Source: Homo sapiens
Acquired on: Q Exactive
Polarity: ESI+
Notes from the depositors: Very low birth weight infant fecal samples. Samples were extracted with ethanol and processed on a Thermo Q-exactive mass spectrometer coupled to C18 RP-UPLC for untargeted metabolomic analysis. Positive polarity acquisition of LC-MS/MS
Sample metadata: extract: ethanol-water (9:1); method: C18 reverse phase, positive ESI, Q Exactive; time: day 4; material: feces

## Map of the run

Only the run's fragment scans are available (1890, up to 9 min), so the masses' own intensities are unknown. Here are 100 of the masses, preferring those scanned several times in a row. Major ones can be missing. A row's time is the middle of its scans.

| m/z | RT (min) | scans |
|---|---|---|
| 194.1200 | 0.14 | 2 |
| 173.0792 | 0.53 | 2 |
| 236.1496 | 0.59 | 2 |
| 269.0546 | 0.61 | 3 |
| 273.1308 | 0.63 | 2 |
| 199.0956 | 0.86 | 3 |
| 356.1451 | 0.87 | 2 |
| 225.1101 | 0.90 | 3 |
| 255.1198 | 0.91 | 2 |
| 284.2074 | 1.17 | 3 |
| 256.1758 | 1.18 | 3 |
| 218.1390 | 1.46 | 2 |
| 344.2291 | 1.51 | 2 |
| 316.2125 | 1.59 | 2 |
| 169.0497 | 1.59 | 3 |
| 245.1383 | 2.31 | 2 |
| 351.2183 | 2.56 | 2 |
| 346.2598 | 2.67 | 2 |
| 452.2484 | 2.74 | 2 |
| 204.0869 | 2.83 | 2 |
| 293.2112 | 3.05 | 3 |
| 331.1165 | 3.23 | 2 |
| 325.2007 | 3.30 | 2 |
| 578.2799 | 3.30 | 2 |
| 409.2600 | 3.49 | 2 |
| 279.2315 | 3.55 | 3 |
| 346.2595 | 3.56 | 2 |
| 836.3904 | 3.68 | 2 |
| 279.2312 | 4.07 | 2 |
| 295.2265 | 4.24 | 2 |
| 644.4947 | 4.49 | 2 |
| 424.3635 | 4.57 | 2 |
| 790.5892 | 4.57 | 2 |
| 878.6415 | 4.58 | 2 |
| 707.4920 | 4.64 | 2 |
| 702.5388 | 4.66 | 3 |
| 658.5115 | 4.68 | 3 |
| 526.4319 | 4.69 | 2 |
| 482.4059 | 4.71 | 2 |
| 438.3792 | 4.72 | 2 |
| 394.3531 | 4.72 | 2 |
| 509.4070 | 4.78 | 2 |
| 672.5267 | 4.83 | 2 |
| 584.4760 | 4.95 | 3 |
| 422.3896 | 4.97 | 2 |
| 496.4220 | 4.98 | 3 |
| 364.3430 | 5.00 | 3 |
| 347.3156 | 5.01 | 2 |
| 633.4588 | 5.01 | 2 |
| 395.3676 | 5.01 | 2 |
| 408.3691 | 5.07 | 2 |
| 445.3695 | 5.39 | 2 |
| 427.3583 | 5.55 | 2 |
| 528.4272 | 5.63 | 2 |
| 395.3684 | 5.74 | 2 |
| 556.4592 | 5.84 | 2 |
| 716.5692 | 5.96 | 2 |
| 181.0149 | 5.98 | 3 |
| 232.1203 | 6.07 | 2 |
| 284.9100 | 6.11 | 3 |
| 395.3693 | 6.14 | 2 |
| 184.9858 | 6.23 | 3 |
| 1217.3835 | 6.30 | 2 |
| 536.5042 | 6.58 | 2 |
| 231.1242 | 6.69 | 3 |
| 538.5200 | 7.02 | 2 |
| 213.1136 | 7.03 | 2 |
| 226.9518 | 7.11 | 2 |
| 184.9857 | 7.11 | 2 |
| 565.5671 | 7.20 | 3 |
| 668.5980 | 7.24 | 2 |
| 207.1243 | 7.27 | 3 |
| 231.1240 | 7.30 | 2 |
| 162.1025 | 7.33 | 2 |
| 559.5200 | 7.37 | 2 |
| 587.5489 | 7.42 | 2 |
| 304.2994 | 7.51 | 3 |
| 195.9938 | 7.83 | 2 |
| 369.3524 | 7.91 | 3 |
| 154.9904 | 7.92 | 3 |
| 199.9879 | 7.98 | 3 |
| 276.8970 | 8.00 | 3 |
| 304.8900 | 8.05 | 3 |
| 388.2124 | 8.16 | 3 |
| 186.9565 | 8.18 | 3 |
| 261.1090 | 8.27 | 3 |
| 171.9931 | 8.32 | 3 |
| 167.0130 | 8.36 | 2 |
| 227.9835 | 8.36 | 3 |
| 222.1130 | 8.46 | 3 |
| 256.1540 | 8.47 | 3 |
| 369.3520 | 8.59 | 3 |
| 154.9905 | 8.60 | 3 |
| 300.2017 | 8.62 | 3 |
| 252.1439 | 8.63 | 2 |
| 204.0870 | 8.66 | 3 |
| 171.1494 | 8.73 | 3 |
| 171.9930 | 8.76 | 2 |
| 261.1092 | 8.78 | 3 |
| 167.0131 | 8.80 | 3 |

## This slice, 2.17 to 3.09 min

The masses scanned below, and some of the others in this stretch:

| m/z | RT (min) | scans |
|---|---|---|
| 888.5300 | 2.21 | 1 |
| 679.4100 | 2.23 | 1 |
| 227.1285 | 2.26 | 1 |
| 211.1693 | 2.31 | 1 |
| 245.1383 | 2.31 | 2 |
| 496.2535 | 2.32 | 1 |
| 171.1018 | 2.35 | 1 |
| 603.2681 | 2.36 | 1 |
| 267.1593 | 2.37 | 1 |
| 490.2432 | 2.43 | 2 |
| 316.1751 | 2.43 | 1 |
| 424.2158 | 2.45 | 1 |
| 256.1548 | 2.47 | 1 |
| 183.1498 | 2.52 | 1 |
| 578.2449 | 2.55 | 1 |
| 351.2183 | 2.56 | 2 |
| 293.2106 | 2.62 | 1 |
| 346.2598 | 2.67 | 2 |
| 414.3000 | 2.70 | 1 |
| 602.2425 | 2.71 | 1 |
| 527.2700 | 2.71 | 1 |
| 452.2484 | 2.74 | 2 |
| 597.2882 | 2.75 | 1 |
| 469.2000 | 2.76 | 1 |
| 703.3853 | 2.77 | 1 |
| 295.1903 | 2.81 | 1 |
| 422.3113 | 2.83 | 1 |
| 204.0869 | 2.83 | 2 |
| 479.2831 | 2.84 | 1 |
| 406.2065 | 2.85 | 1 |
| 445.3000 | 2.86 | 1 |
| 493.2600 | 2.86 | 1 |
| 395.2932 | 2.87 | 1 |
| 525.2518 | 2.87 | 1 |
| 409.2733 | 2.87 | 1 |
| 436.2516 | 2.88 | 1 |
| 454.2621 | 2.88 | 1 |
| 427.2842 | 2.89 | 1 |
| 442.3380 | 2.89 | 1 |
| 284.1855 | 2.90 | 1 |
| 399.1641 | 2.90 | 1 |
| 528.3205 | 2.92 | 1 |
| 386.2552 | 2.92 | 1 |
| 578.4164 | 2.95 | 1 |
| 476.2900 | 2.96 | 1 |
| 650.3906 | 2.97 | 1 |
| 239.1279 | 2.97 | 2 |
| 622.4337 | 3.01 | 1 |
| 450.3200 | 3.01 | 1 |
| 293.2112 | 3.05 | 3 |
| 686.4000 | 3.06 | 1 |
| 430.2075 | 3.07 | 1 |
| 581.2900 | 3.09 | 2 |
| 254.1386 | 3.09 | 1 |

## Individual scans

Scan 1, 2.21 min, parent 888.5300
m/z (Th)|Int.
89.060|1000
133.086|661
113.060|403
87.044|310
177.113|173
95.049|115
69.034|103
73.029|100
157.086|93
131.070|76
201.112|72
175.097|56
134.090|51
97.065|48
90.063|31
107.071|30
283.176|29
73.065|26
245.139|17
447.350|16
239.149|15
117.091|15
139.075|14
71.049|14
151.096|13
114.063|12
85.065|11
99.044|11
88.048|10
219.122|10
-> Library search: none. No confident formula. Low-mass fragments fit 89.060 C4H9O2+, 87.044 C4H7O2+, 73.029 C3H5O2+, 69.034 C4H5O+. Often a marker: 89.060 (polyethylene glycol unit); isomers are possible.

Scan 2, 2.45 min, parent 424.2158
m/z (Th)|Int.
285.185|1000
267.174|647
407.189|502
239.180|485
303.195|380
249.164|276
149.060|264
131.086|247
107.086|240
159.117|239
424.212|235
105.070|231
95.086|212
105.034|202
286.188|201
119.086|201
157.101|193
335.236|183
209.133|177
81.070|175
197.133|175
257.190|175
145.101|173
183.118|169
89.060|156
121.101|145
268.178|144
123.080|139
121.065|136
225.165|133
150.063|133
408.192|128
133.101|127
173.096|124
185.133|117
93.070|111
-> Ion formula probably C22H34NO5S+.
Peak assignments:
424.212 C22H34NO5S+ precursor
407.189 C22H31O5S+ (loss of NH3)
303.195 C19H27O3+
285.185 C19H25O2+
267.174 C19H23O+
257.190 C18H25O+
249.164 C19H21+
239.180 C18H23+
225.165 C17H21+
209.133 C16H17+
197.133 C15H17+
185.133 C14H17+
183.118 C14H15+
173.096 C12H13O+
159.117 C12H15+
157.101 C12H13+
149.060 C9H9O2+
145.101 C11H13+
133.101 C10H13+
131.086 C10H11+
123.080 C8H11O+
121.101 C9H13+
121.065 C8H9O+
119.086 C9H11+
107.086 C8H11+
105.070 C8H9+
105.034 C7H5O+
95.086 C7H11+
93.070 C7H9+
81.070 C6H9+

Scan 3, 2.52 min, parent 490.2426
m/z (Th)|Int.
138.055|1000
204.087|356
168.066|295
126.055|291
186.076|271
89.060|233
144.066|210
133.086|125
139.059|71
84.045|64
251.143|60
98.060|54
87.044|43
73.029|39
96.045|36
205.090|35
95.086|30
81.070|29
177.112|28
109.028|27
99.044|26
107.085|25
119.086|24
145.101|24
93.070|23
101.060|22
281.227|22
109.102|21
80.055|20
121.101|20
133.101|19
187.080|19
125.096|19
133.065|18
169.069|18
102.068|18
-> The ion is C26H36NO8+.
Peak assignments:
251.143 C18H19O+
204.087 C8H14NO5+
186.076 C8H12NO4+
168.066 C8H10NO3+
144.066 C6H10NO3+
138.055 C7H8NO2+
133.086 C6H13O3+
126.055 C6H8NO2+
98.060 C5H8NO+
89.060 C4H9O2+
87.044 C4H7O2+
84.045 C4H6NO+

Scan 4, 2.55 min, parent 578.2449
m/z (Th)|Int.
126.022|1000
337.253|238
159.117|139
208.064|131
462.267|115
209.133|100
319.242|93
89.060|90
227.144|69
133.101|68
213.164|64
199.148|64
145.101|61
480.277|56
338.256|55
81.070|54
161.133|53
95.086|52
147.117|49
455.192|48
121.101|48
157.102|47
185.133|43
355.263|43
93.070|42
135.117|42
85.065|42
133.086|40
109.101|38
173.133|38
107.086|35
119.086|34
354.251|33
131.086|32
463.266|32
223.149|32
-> The ion is C26H44NO9S2+. Class: Steroids and steroid derivatives.
Peak assignments:
480.277 C26H42NO5S+ (loss of H2O4S)
455.192 C23H35O5S2+
355.263 C24H35O2+
337.253 C24H33O+
319.242 C24H31+
227.144 C16H19O+
213.164 C16H21+
209.133 C16H17+
208.064 C7H14NO4S+
199.148 C15H19+
185.133 C14H17+
161.133 C12H17+
159.117 C12H15+
157.102 C12H13+
147.117 C11H15+
145.101 C11H13+
135.117 C10H15+
133.101 C10H13+
126.022 C2H8NO3S+
121.101 C9H13+
95.086 C7H11+
93.070 C7H9+
89.060 C4H9O2+
85.065 C5H9O+
81.070 C6H9+

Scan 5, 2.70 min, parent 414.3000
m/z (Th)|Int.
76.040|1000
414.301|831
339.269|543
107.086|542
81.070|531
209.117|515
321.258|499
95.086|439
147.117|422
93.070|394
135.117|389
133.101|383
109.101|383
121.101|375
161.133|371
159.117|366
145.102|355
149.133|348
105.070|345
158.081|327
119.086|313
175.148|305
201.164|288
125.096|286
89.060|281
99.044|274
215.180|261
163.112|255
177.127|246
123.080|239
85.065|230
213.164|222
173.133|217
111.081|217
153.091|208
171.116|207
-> Glycoursodeoxycholic acid, CC(CCC(=O)NCC(=O)O)C1CCC2C3C(O)CC4CC(O)CCC4(C)C3CCC12C or a close isomer (C26H43NO5, [M+H-2H2O]+). Class: Steroids and steroid derivatives.
Candidates, with the chance of each:
Glycoursodeoxycholic acid, CC(CCC(=O)NCC(=O)O)C1CCC2C3C(O)CC4CC(O)CCC4(C)C3CCC12C as [M+H-2H2O]+ (0.48)
Glycohyodeoxycholic acid, CC(CCC(=O)NCC(=O)O)C1CCC2C3CC(O)C4CC(O)CCC4(C)C3CCC12C as [M+H-2H2O]+ (0.10)
CC(CCC(=O)NCC(=O)O)C1CCC2C3CC=C4CC(O)CCC4(C)C3CCC12C as [M+H-H2O]+ (0.10)
something else (0.32)
Peak assignments:
414.301 C26H40NO3+ precursor
339.269 C24H35O+ (loss of C2H5NO2)
321.258 C24H33+ (loss of C2H7NO3)
215.180 C16H23+
213.164 C16H21+
209.117 C12H17O3+
201.164 C15H21+
177.127 C12H17O+
175.148 C13H19+
173.133 C13H17+
171.116 C13H15+
163.112 C11H15O+
161.133 C12H17+
159.117 C12H15+
158.081 C7H12NO3+
153.091 C9H13O2+
149.133 C11H17+
147.117 C11H15+
145.102 C11H13+
135.117 C10H15+
133.101 C10H13+
125.096 C8H13O+
123.080 C8H11O+
121.101 C9H13+
119.086 C9H11+
111.081 C7H11O+
109.101 C8H13+
107.086 C8H11+
105.070 C8H9+
99.044 C5H7O2+
95.086 C7H11+
93.070 C7H9+
85.065 C5H9O+
81.070 C6H9+
76.040 C2H6NO2+

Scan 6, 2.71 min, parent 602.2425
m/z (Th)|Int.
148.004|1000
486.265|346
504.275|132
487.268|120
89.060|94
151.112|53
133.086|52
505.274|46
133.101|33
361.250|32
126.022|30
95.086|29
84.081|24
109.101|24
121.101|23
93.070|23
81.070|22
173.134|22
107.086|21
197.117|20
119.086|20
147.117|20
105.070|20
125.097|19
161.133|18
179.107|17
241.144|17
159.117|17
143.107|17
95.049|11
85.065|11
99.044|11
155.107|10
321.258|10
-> taurodeoxycholic acid 3-sulfate, CC(CCC(=O)NCCS(=O)(=O)O)C1CCC2C3CCC4CC(OS(=O)(=O)O)CCC4(C)C3CC(O)C12C or a close isomer (C26H45NO9S2, [M+Na]+). Class: Steroids and steroid derivatives.
Candidates for C26H45NO9S2 [M+Na]+, with the chance of each:
taurodeoxycholic acid 3-sulfate, CC(CCC(=O)NCCS(=O)(=O)O)C1CCC2C3CCC4CC(OS(=O)(=O)O)CCC4(C)C3CC(O)C12C (0.33)
Taurochenodeoxycholic acid 3-sulfate, CC(CCC(=O)NCCS(=O)(=O)O)C1CCC2C3C(O)CC4CC(OS(=O)(=O)O)CCC4(C)C3CCC12C (0.08)
Taurochenodeoxycholic acid 7-sulfate, CC(CCC(=O)NCCS(=O)(=O)O)C1CCC2C3C(OS(=O)(=O)O)CC4CC(O)CCC4(C)C3CCC12C (0.05)
something else (0.54)
Peak assignments:
504.275 C26H43NNaO5S+ (loss of H2O4S)
151.112 C10H15O+
148.004 C2H7NNaO3S+
133.086 C6H13O3+
89.060 C4H9O2+

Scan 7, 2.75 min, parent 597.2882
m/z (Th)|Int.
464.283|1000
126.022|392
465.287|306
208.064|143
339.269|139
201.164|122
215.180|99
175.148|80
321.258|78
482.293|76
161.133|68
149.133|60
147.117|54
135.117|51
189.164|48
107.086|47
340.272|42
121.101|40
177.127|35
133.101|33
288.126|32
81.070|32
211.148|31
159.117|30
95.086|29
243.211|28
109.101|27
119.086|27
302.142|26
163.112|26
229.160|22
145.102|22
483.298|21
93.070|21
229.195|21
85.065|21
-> Comes out with scan 6, and together they fit one molecule, C26H45NO9S2, as [M+Na]+ there and [M+NH4]+ here. Without that clue: Taurochenodeoxycholic acid 3-sulfate, CC(CCC(=O)NCCS(=O)(=O)O)C1CCC2C3C(O)CC4CC(OS(=O)(=O)O)CCC4(C)C3CCC12C or a close isomer (C26H45NO9S2, [M+NH4]+). Class: Steroids and steroid derivatives.
Candidates for C26H45NO9S2 [M+NH4]+, with the chance of each:
Taurochenodeoxycholic acid 3-sulfate, CC(CCC(=O)NCCS(=O)(=O)O)C1CCC2C3C(O)CC4CC(OS(=O)(=O)O)CCC4(C)C3CCC12C (0.38)
Taurochenodeoxycholic acid 7-sulfate, CC(CCC(=O)NCCS(=O)(=O)O)C1CCC2C3C(OS(=O)(=O)O)CC4CC(O)CCC4(C)C3CCC12C (0.12)
taurodeoxycholic acid 3-sulfate, CC(CCC(=O)NCCS(=O)(=O)O)C1CCC2C3CCC4CC(OS(=O)(=O)O)CCC4(C)C3CC(O)C12C (0.09)
something else (0.41)
Peak assignments:
339.269 C24H35O+
215.180 C16H23+
208.064 C7H14NO4S+
201.164 C15H21+
189.164 C14H21+
175.148 C13H19+
161.133 C12H17+
149.133 C11H17+
147.117 C11H15+
135.117 C10H15+
126.022 C2H8NO3S+
107.086 C8H11+

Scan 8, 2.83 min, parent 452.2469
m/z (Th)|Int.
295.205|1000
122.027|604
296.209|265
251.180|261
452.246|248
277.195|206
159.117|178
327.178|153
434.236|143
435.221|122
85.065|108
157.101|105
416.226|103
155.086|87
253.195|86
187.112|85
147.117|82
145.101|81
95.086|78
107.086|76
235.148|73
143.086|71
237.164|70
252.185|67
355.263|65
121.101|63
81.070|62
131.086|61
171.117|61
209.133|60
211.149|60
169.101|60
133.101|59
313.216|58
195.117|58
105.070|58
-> Likely formula C24H37NO5S ([M+H]+, ion C24H38NO5S+). Class: Steroids and steroid derivatives.
Peak assignments:
452.246 C24H38NO5S+ precursor
435.221 C24H35O5S+ (loss of NH3)
434.236 C24H36NO4S+ (loss of H2O)
416.226 C24H34NO3S+ (loss of 2 H2O)
355.263 C24H35O2+ (loss of H3NO3S)
327.178 C21H27OS+
313.216 C21H29O2+
295.205 C21H27O+
277.195 C21H25+
253.195 C19H25+
251.180 C19H23+
237.164 C18H21+
235.148 C18H19+
211.149 C16H19+
209.133 C16H17+
195.117 C15H15+
187.112 C13H15O+
171.117 C13H15+
169.101 C13H13+
159.117 C12H15+
157.101 C12H13+
155.086 C12H11+
147.117 C11H15+
145.101 C11H13+
143.086 C11H11+
133.101 C10H13+
131.086 C10H11+
122.027 C3H8NO2S+
121.101 C9H13+
107.086 C8H11+
105.070 C8H9+
95.086 C7H11+
85.065 C5H9O+
81.070 C6H9+

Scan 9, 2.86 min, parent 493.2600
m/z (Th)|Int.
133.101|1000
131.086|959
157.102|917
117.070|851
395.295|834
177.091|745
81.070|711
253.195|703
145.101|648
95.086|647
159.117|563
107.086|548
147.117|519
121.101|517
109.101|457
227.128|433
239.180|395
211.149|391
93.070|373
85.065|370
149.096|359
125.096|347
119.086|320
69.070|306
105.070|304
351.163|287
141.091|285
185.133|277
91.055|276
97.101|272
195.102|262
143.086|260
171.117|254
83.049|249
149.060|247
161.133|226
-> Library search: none. Formula candidates: C30H37O6+, score 0.50; C27H41O6S+, score 0.15. Low-mass fragments fit 171.117 C13H15+, 161.133 C12H17+, 159.117 C12H15+, 157.102 C12H13+, 147.117 C11H15+, 145.101 C11H13+, 143.086 C11H11+, 133.101 C10H13+, 131.086 C10H11+, 125.096 C8H13O+, 121.101 C9H13+, 119.086 C9H11+, 117.070 C9H9+, 109.101 C8H13+, 107.086 C8H11+, 105.070 C8H9+, 97.101 C7H13+, 95.086 C7H11+, 93.070 C7H9+, 91.055 C7H7+, 85.065 C5H9O+, 83.049 C5H7O+, 81.070 C6H9+, 69.070 C5H9+. Often a marker: 91.055 (benzyl or tropylium); isomers are possible.

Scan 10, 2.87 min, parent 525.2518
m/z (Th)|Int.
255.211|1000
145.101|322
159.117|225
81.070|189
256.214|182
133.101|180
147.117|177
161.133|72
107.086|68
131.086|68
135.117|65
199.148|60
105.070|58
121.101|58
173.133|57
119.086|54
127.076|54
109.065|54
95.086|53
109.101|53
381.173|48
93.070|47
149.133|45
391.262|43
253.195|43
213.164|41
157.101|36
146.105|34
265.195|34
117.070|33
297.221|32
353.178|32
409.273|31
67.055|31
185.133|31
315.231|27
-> Ion formula probably C27H41O8S+.
Peak assignments:
381.173 C20H29O5S+
255.211 C19H27+
253.195 C19H25+
213.164 C16H21+
199.148 C15H19+
173.133 C13H17+
161.133 C12H17+
159.117 C12H15+
149.133 C11H17+
147.117 C11H15+
145.101 C11H13+
135.117 C10H15+
133.101 C10H13+
131.086 C10H11+
127.076 C7H11O2+
121.101 C9H13+
119.086 C9H11+
109.101 C8H13+
109.065 C7H9O+
107.086 C8H11+
105.070 C8H9+
95.086 C7H11+
93.070 C7H9+
81.070 C6H9+

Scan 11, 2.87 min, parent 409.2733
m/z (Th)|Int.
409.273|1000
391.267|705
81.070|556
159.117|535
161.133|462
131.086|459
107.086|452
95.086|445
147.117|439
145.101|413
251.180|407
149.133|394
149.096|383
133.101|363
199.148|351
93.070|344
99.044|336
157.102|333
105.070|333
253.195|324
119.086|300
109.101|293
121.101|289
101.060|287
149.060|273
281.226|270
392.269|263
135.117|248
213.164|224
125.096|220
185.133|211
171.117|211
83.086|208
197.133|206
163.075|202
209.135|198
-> Ion formula probably C27H37O3+.
Peak assignments:
409.273 C27H37O3+ precursor
281.226 C21H29+
253.195 C19H25+
251.180 C19H23+
213.164 C16H21+
199.148 C15H19+
197.133 C15H17+
185.133 C14H17+
171.117 C13H15+
163.075 C10H11O2+
161.133 C12H17+
159.117 C12H15+
157.102 C12H13+
149.133 C11H17+
149.096 C10H13O+
149.060 C9H9O2+
147.117 C11H15+
145.101 C11H13+
135.117 C10H15+
133.101 C10H13+
131.086 C10H11+
125.096 C8H13O+
121.101 C9H13+
119.086 C9H11+
109.101 C8H13+
107.086 C8H11+
105.070 C8H9+
101.060 C5H9O2+
99.044 C5H7O2+
95.086 C7H11+
93.070 C7H9+
83.086 C6H11+
81.070 C6H9+

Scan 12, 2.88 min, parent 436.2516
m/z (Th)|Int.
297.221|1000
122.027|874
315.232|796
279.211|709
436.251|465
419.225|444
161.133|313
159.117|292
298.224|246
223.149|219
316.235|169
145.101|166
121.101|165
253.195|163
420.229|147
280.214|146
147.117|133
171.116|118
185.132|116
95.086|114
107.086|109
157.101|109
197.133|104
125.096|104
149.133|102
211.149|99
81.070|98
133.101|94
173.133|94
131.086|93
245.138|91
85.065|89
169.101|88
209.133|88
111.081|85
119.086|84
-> [M+H]+ of C24H37NO4S; best candidate, uncertain: CC(=O)C1C(SCC(N)C(=O)O)CC2C3CC=C4CC(O)CCC4(C)C3CCC21C.
Candidates for C24H37NO4S [M+H]+, with the chance of each:
CC(=O)C1C(SCC(N)C(=O)O)CC2C3CC=C4CC(O)CCC4(C)C3CCC21C (0.54)
something else (0.46)
Peak assignments:
436.251 C24H38NO4S+ precursor
419.225 C24H35O4S+ (loss of NH3)
315.232 C21H31O2+
297.221 C21H29O+
279.211 C21H27+
253.195 C19H25+
223.149 C17H19+
211.149 C16H19+
209.133 C16H17+
197.133 C15H17+
185.132 C14H17+
173.133 C13H17+
171.116 C13H15+
169.101 C13H13+
161.133 C12H17+
159.117 C12H15+
157.101 C12H13+
149.133 C11H17+
147.117 C11H15+
145.101 C11H13+
133.101 C10H13+
131.086 C10H11+
125.096 C8H13O+
122.027 C3H8NO2S+
121.101 C9H13+
119.086 C9H11+
111.081 C7H11O+
107.086 C8H11+
95.086 C7H11+
85.065 C5H9O+
81.070 C6H9+

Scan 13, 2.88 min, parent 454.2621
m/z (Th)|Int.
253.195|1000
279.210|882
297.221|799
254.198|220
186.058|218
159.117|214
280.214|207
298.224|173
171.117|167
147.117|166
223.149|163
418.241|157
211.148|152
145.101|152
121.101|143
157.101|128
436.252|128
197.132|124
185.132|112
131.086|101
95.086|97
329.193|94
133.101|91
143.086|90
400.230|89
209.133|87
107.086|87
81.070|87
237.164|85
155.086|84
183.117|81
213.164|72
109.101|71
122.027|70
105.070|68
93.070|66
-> Likely formula C24H39NO5S ([M+H]+, ion C24H40NO5S+). Class: Steroids and steroid derivatives.
Peak assignments:
436.252 C24H38NO4S+ (loss of H2O)
418.241 C24H36NO3S+ (loss of 2 H2O)
400.230 C24H34NO2S+ (loss of 3 H2O)
329.193 C21H29OS+
297.221 C21H29O+
279.210 C21H27+
253.195 C19H25+
237.164 C18H21+
223.149 C17H19+
213.164 C16H21+
211.148 C16H19+
209.133 C16H17+
197.132 C15H17+
186.058 C8H12NO2S+
185.132 C14H17+
183.117 C14H15+
171.117 C13H15+
159.117 C12H15+
157.101 C12H13+
155.086 C12H11+
147.117 C11H15+
145.101 C11H13+
143.086 C11H11+
133.101 C10H13+
131.086 C10H11+
122.027 C3H8NO2S+
121.101 C9H13+
109.101 C8H13+
107.086 C8H11+
105.070 C8H9+
95.086 C7H11+
93.070 C7H9+
81.070 C6H9+

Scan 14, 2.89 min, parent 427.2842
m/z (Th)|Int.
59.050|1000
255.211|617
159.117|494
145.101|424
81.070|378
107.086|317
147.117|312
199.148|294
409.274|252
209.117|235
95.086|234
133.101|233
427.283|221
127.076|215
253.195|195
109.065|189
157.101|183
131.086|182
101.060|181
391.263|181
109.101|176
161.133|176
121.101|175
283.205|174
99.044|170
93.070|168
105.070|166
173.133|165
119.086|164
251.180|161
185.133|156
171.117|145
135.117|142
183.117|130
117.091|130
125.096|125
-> The ion is C27H39O4+. Class: Steroids and steroid derivatives.
Peak assignments:
427.283 C27H39O4+ precursor
409.274 C27H37O3+ (loss of H2O)
391.263 C27H35O2+ (loss of 2 H2O)
283.205 C20H27O+
255.211 C19H27+
253.195 C19H25+
251.180 C19H23+
209.117 C12H17O3+
199.148 C15H19+
185.133 C14H17+
183.117 C14H15+
173.133 C13H17+
171.117 C13H15+
161.133 C12H17+
159.117 C12H15+
157.101 C12H13+
147.117 C11H15+
145.101 C11H13+
135.117 C10H15+
133.101 C10H13+
131.086 C10H11+
127.076 C7H11O2+
125.096 C8H13O+
121.101 C9H13+
119.086 C9H11+
117.091 C6H13O2+
109.101 C8H13+
109.065 C7H9O+
107.086 C8H11+
105.070 C8H9+
101.060 C5H9O2+
99.044 C5H7O2+
95.086 C7H11+
93.070 C7H9+
81.070 C6H9+
59.050 C3H7O+

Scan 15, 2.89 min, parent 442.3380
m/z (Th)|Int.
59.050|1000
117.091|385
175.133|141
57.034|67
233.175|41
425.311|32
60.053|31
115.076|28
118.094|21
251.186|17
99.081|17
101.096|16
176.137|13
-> [M+NH4]+ of C21H44O8, probably PPG (7), CC(O)COC(C)COC(C)COC(C)COC(C)COC(C)COC(C)CO. Class: Organooxygen compounds.
Candidates for C21H44O8 [M+NH4]+, with the chance of each:
PPG (7), CC(O)COC(C)COC(C)COC(C)COC(C)COC(C)COC(C)CO (0.86)
CC(O)COCC(C)OCC(C)OCC(C)OCC(C)OCC(C)OCC(C)O (0.03)
something else (0.11)
Peak assignments:
233.175 C12H25O4+
175.133 C9H19O3+
117.091 C6H13O2+
59.050 C3H7O+
57.034 C3H5O+

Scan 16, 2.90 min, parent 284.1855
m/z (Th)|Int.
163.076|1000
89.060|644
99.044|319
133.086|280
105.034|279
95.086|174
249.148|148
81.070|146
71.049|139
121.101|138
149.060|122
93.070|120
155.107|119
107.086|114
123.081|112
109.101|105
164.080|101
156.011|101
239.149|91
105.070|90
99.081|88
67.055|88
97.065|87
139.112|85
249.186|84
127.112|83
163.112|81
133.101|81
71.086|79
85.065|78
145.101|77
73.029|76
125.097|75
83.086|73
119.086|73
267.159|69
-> Likely formula C15H22O4 ([M+NH4]+, ion C15H26NO4+).
Peak assignments:
267.159 C15H23O4+ (loss of NH3)
249.148 C15H21O3+ (loss of H2O + NH3)
163.112 C11H15O+
155.107 C9H15O2+
149.060 C9H9O2+
145.101 C11H13+
139.112 C9H15O+
133.101 C10H13+
127.112 C8H15O+
125.097 C8H13O+
123.081 C8H11O+
121.101 C9H13+
119.086 C9H11+
109.101 C8H13+
107.086 C8H11+
105.070 C8H9+
105.034 C7H5O+
99.081 C6H11O+
99.044 C5H7O2+
97.065 C6H9O+
95.086 C7H11+
93.070 C7H9+
85.065 C5H9O+
83.086 C6H11+
81.070 C6H9+
73.029 C3H5O2+
71.086 C5H11+
71.049 C4H7O+
67.055 C5H7+

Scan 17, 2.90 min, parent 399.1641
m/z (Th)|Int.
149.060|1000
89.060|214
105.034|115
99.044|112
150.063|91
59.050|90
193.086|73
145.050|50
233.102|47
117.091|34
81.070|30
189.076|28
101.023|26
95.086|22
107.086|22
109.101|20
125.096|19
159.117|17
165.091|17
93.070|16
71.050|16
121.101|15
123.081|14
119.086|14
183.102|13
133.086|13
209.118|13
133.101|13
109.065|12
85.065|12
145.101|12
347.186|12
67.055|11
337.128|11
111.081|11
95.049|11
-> Ion formula probably C19H27O9+.
Peak assignments:
233.102 C10H17O6+
193.086 C11H13O3+
149.060 C9H9O2+
145.050 C6H9O4+
105.034 C7H5O+
99.044 C5H7O2+
89.060 C4H9O2+
59.050 C3H7O+

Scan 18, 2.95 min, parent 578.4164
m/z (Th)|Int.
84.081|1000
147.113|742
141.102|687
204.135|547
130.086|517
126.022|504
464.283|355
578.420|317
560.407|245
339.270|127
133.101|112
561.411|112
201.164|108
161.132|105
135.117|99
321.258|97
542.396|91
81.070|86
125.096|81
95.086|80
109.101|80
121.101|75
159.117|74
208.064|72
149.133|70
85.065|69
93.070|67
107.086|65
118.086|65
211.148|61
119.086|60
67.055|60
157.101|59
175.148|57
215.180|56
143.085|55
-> Likely formula C32H55N3O6 ([M+H]+, ion C32H56N3O6+). Class: Steroids and steroid derivatives.
Candidates for C32H55N3O6 [M+H]+, with the chance of each:
CC(CCC(=O)NCC(=O)O)C1CCC2C3C(O)CC4CC(NC(CCCCN)C(=O)O)CCC4(C)C3CCC12C (0.06)
CC(CCC(=O)NCC(=O)NC(CCCCN)C(=O)O)C1CCC2C3CCC4CC(O)CCC4(C)C3CC(O)C12C (0.05)
something else (0.89)
Peak assignments:
578.420 C32H56N3O6+ precursor
560.407 C32H54N3O5+ (loss of H2O)
542.396 C32H52N3O4+ (loss of 2 H2O)
339.270 C24H35O+
215.180 C16H23+
211.148 C16H19+
204.135 C8H18N3O3+
201.164 C15H21+
175.148 C13H19+
161.132 C12H17+
159.117 C12H15+
157.101 C12H13+
149.133 C11H17+
147.113 C6H15N2O2+
143.085 C11H11+
141.102 C7H13N2O+
135.117 C10H15+
133.101 C10H13+
130.086 C6H12NO2+
125.096 C8H13O+
121.101 C9H13+
119.086 C9H11+
118.086 C5H12NO2+
109.101 C8H13+
107.086 C8H11+
95.086 C7H11+
93.070 C7H9+
85.065 C5H9O+
84.081 C5H10N+
81.070 C6H9+
67.055 C5H7+

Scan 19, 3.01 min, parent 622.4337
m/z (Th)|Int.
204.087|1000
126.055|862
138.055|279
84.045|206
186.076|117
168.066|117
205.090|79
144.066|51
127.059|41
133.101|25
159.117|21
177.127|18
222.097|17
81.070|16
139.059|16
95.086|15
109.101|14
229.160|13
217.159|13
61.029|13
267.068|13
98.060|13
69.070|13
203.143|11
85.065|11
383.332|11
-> The ion is C35H60NO8+. Class: Steroids and steroid derivatives.
Peak assignments:
204.087 C8H14NO5+
186.076 C8H12NO4+
168.066 C8H10NO3+
144.066 C6H10NO3+
138.055 C7H8NO2+
126.055 C6H8NO2+
84.045 C4H6NO+

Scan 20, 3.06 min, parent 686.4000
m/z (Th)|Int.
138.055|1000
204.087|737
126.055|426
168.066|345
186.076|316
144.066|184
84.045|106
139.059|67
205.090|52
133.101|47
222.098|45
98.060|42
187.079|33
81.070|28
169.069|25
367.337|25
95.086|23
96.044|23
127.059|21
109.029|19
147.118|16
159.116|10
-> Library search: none. No confident formula. Low-mass fragments fit 144.066 C6H10NO3+, 126.055 C6H8NO2+, 84.045 C4H6NO+.

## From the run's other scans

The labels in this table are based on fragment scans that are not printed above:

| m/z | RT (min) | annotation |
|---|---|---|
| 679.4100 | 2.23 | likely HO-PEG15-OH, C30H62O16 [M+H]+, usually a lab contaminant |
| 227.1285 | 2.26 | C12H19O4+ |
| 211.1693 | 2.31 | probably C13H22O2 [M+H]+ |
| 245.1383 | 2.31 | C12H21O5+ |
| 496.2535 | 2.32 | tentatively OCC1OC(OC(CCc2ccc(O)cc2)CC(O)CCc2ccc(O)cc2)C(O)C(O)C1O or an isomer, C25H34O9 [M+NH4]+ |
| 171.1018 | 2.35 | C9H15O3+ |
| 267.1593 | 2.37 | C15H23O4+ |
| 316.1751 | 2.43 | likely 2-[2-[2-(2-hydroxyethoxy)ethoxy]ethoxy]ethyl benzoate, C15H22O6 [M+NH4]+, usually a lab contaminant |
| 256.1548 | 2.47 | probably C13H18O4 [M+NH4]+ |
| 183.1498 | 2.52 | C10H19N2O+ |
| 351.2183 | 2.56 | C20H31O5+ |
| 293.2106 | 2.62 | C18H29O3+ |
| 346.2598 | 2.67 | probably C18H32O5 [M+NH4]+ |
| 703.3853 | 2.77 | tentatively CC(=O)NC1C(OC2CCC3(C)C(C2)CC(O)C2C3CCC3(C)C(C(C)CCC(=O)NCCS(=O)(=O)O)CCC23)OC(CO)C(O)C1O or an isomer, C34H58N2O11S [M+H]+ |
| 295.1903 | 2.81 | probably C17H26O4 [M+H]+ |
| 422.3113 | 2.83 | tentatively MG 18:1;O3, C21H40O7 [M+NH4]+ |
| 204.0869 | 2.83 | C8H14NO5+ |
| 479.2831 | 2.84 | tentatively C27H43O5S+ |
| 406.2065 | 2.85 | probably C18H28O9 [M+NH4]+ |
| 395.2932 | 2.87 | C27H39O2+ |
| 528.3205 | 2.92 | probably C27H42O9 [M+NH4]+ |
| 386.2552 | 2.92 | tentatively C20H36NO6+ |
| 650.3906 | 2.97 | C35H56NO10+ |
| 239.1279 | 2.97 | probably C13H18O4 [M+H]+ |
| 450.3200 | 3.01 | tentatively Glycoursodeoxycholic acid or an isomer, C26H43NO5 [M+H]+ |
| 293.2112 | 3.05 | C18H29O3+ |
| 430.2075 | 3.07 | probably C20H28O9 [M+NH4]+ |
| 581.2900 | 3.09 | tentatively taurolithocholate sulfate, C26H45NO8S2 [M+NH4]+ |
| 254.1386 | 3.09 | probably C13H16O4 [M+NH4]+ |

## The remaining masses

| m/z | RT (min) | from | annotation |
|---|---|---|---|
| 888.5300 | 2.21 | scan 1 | no label |
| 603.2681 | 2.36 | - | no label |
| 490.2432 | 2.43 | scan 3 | C26H36NO8+ |
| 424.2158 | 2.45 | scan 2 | tentatively C22H34NO5S+ |
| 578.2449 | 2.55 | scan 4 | C26H44NO9S2+ |
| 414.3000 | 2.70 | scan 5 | Glycoursodeoxycholic acid or an isomer, C26H43NO5 [M+H-2H2O]+ |
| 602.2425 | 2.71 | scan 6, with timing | taurodeoxycholic acid 3-sulfate or an isomer, C26H45NO9S2 [M+Na]+, though it may just be [M+Na]+ of the molecule that gives 597.2882 (Taurochenodeoxycholic acid 3-sulfate or an isomer) |
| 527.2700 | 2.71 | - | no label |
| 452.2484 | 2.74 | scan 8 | probably C24H37NO5S [M+H]+ |
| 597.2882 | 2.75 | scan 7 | Taurochenodeoxycholic acid 3-sulfate or an isomer, C26H45NO9S2 [M+NH4]+ |
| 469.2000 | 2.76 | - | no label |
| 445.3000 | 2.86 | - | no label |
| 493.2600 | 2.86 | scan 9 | no label |
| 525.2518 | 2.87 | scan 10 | tentatively C27H41O8S+ |
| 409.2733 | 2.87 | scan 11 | tentatively C27H37O3+ |
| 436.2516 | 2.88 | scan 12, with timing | tentatively CC(=O)C1C(SCC(N)C(=O)O)CC2C3CC=C4CC(O)CCC4(C)C3CCC21C, C24H37NO4S [M+H]+, though it may just be [M+H-H2O]+ of the molecule that gives 454.2621 (C24H39NO5S) |
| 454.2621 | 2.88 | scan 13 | probably C24H39NO5S [M+H]+ |
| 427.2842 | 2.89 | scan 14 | C27H39O4+ |
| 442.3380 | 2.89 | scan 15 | likely PPG (7), C21H44O8 [M+NH4]+, usually a lab contaminant |
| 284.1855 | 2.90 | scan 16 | probably C15H22O4 [M+NH4]+ |
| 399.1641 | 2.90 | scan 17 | tentatively C19H27O9+ |
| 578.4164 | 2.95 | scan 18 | probably C32H55N3O6 [M+H]+ |
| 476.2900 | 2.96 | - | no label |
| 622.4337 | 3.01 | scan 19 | C35H60NO8+ |
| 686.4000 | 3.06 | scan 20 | no label |